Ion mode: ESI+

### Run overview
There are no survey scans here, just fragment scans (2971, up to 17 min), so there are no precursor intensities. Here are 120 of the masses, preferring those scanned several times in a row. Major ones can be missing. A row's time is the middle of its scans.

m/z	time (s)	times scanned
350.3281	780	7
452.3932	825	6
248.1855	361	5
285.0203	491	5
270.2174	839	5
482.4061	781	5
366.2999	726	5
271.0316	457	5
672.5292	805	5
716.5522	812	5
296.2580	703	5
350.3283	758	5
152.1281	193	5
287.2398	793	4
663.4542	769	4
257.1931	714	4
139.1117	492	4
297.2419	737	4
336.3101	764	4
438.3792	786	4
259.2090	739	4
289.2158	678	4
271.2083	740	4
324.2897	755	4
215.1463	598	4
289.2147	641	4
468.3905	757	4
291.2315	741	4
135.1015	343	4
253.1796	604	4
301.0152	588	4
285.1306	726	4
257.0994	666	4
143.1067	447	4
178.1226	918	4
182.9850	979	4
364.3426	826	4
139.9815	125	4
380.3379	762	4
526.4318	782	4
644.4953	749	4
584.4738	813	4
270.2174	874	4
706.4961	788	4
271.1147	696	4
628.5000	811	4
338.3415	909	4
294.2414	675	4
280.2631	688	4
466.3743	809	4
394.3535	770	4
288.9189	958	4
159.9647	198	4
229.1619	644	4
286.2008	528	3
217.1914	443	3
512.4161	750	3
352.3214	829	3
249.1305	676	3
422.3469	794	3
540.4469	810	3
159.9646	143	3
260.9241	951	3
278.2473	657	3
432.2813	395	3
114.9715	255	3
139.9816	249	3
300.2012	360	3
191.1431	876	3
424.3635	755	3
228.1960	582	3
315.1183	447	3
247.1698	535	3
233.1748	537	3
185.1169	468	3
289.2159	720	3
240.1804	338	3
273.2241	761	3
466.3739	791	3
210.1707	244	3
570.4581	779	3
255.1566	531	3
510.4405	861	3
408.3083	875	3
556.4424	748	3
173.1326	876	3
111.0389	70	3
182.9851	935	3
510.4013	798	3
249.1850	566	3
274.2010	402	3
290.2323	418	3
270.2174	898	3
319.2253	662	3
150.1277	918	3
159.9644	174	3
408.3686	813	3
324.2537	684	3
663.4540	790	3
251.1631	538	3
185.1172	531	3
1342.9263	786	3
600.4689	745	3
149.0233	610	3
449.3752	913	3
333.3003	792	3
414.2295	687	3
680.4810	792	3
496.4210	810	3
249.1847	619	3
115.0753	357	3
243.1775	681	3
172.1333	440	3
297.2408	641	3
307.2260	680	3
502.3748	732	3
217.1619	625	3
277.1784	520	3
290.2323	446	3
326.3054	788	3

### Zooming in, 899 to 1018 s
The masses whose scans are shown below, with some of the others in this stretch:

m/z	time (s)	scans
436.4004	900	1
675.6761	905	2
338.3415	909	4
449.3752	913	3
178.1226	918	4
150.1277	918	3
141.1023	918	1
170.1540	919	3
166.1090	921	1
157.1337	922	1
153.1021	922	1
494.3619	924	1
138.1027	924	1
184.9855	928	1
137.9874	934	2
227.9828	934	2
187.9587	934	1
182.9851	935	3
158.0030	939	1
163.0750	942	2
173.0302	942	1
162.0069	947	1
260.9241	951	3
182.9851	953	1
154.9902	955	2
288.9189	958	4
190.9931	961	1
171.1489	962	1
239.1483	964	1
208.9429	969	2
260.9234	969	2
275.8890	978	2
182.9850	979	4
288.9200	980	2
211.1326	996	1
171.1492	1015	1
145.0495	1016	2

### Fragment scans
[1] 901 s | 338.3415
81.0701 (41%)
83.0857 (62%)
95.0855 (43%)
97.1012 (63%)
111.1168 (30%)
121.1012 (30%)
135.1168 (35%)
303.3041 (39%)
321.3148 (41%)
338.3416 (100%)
The ion is C22H44NO+. Confidence 1.00. Class: Fatty Acyls. Possibly formed in the source.
Peaks: 338.3416 C22H44NO+ precursor | 321.3148 C22H41O+ loss of NH3 | 303.3041 C22H39+ loss of H2O + NH3 | 135.1168 C10H15+ | 121.1012 C9H13+ | 111.1168 C8H15+ | 97.1012 C7H13+ | 95.0855 C7H11+ | 83.0857 C6H11+ | 81.0701 C6H9+

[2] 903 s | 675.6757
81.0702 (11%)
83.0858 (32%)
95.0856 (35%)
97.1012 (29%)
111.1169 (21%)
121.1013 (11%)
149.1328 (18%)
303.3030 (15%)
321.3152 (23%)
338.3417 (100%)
The ion is C44H87N2O2+. Confidence 0.99.
Peaks: 338.3417 C22H44NO+ | 321.3152 C22H41O+ | 303.3030 C22H39+ | 149.1328 C11H17+ | 121.1013 C9H13+ | 111.1169 C8H15+ | 97.1012 C7H13+ | 95.0856 C7H11+ | 83.0858 C6H11+ | 81.0702 C6H9+

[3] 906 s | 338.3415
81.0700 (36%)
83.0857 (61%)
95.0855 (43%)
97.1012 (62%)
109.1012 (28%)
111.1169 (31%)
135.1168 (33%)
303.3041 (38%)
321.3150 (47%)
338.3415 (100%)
The ion is C22H44NO+. Confidence 1.00. Class: Fatty Acyls. Possibly formed in the source.
Peaks: 338.3415 C22H44NO+ precursor | 321.3150 C22H41O+ loss of NH3 | 303.3041 C22H39+ loss of H2O + NH3 | 135.1168 C10H15+ | 111.1169 C8H15+ | 109.1012 C8H13+ | 97.1012 C7H13+ | 95.0855 C7H11+ | 83.0857 C6H11+ | 81.0700 C6H9+

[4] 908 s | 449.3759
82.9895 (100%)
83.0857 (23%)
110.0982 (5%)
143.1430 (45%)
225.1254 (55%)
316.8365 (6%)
Low-mass fragments fit 83.0857 C6H11+. Formula candidates: C25H54O4P+, score 0.15.

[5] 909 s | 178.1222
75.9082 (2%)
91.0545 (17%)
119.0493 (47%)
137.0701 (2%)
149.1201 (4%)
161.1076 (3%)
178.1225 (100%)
The ion is C11H16NO+. Confidence 0.99.
Peaks: 178.1225 C11H16NO+ precursor | 119.0493 C8H7O+ loss of C3H9N | 91.0545 C7H7+ loss of C4H9NO
Structure candidates for C11H16NO [M]+, most likely first: (2-formylphenyl)methyl-trimethylazanium, C[N+](C)(C)Cc1ccccc1C=O 0.38 | (4-formylphenyl)methyl-trimethylazanium, C[N+](C)(C)Cc1ccc(C=O)cc1 0.25 | trimethyl-(2-oxo-1-phenylethyl)azanium, C[N+](C)(C)C(C=O)c1ccccc1 0.05 | trimethyl(phenacyl)azanium, C[N+](C)(C)CC(=O)c1ccccc1 0.05 | other 0.27

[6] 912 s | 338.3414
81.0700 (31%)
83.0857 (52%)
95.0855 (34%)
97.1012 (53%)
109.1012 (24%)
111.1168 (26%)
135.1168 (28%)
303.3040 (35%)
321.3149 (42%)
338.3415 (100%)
Likely formula C22H43NO ([M+H]+, ion C22H44NO+). Confidence 0.97.
Peaks: 338.3415 C22H44NO+ precursor | 321.3149 C22H41O+ loss of NH3 | 303.3040 C22H39+ loss of H2O + NH3 | 135.1168 C10H15+ | 111.1168 C8H15+ | 109.1012 C8H13+ | 97.1012 C7H13+ | 95.0855 C7H11+ | 83.0857 C6H11+ | 81.0700 C6H9+

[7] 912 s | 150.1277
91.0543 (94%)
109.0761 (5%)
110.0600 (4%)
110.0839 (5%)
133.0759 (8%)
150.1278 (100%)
The ion is C10H16N+. Confidence 1.00. Class: Benzene and substituted derivatives.
Peaks: 150.1278 C10H16N+ precursor | 91.0543 C7H7+ loss of C3H9N

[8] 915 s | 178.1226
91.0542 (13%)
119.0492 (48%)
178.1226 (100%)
The ion is C11H16NO+. Confidence 1.00.
Peaks: 178.1226 C11H16NO+ precursor | 119.0492 C8H7O+ loss of C3H9N | 91.0542 C7H7+ loss of C4H9NO

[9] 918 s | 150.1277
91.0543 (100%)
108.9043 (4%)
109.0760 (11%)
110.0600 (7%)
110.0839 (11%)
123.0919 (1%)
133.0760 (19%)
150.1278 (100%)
The ion is C10H16N+. Confidence 1.00. Class: Benzene and substituted derivatives.
Peaks: 150.1278 C10H16N+ precursor | 91.0543 C7H7+ loss of C3H9N

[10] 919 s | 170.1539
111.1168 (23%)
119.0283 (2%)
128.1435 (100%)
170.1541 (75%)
Likely formula C10H19NO ([M+H]+, ion C10H20NO+). Confidence 0.90.
Peaks: 170.1541 C10H20NO+ precursor | 128.1435 C8H18N+ loss of C2H2O | 111.1168 C8H15+ loss of C2H5NO

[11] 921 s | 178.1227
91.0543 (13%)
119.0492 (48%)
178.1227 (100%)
The ion is C11H16NO+. Confidence 1.00.
Peaks: 178.1227 C11H16NO+ precursor | 119.0492 C8H7O+ loss of C3H9N | 91.0543 C7H7+ loss of C4H9NO

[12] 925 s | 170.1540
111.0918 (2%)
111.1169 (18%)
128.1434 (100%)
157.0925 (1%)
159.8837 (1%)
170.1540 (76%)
Likely formula C10H19NO ([M+H]+, ion C10H20NO+). Confidence 0.90.
Peaks: 170.1540 C10H20NO+ precursor | 128.1434 C8H18N+ loss of C2H2O | 111.1169 C8H15+ loss of C2H5NO

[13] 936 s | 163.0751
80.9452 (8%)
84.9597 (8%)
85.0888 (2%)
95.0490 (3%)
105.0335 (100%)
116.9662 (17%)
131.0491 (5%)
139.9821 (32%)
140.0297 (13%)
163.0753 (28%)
The ion is C10H11O2+. Confidence 1.00.
Peaks: 163.0753 C10H11O2+ precursor | 131.0491 C9H7O+ loss of CH4O | 105.0335 C7H5O+ loss of C3H6O

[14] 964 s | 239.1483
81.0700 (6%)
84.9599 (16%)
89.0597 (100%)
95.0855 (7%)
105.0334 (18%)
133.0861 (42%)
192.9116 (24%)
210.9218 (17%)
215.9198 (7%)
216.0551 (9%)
Likely formula C10H22O6 ([M+H]+, ion C10H23O6+). Confidence 0.95.
Peaks: 133.0861 C6H13O3+ loss of C4H10O3 | 105.0334 C7H5O+ | 95.0855 C7H11+ | 89.0597 C4H9O2+ loss of C6H14O4 | 81.0700 C6H9+

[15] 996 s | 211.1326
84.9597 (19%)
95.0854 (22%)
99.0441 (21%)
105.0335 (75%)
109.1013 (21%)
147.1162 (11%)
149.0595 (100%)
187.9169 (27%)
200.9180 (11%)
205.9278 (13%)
The ion is C12H19O3+. Confidence 0.99.
Peaks: 149.0595 C9H9O2+ | 147.1162 C11H15+ loss of CH2O2 + H2O | 109.1013 C8H13+ loss of C4H6O3 | 105.0335 C7H5O+ | 99.0441 C5H7O2+ loss of C7H12O | 95.0854 C7H11+ loss of C5H8O3

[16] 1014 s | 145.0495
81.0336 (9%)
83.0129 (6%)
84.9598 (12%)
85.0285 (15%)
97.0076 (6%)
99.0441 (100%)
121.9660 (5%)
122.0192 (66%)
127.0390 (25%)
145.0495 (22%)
The ion is C6H9O4+. Confidence 1.00.
Peaks: 145.0495 C6H9O4+ precursor | 127.0390 C6H7O3+ loss of H2O | 99.0441 C5H7O2+ loss of CH2O2 | 85.0285 C4H5O2+ loss of C2H4O2 | 83.0129 C4H3O2+ loss of C2H6O2 | 81.0336 C5H5O+ loss of CH2O2 + H2O

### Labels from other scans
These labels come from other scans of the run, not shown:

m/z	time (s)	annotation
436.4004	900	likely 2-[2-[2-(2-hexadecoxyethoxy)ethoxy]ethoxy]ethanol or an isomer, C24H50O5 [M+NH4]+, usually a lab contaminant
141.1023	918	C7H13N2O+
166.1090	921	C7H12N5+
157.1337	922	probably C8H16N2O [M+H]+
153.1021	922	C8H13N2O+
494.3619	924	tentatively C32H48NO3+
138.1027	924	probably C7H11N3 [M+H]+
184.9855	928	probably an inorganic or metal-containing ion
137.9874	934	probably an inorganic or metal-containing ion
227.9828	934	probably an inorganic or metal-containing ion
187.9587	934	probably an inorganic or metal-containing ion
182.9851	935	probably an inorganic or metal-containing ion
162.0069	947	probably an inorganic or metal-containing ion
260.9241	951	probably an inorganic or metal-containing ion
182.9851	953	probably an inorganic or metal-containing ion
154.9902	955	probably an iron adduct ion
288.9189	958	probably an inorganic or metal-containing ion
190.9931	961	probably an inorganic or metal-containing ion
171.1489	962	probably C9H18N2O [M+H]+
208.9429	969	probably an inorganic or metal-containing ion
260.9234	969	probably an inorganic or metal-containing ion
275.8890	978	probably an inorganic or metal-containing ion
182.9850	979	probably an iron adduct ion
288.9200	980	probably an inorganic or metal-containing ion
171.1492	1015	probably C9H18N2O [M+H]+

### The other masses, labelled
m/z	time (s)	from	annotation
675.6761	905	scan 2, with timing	probably [2M+H]+ of the molecule that gives 338.3415 (C22H43NO)
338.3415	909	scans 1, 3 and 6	probably C22H43NO [M+H]+
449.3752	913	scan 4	unknown
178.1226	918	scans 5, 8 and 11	C11H16NO+
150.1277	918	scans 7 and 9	C10H16N+
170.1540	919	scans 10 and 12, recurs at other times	probably C10H19NO [M+H]+ (perhaps background, or a peak's tail)
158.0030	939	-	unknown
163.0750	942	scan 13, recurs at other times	C10H11O2+ (perhaps background, or a peak's tail)
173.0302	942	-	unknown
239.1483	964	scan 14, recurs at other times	probably C10H22O6 [M+H]+ (perhaps background, or a peak's tail)
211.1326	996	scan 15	C12H19O3+
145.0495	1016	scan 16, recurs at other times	C6H9O4+ (perhaps background, or a peak's tail)

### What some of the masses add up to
- At 909 s, 2 masses probably come from one molecule, C22H43NO: 338.3415 [M+H]+ and 675.6761 [2M+H]+.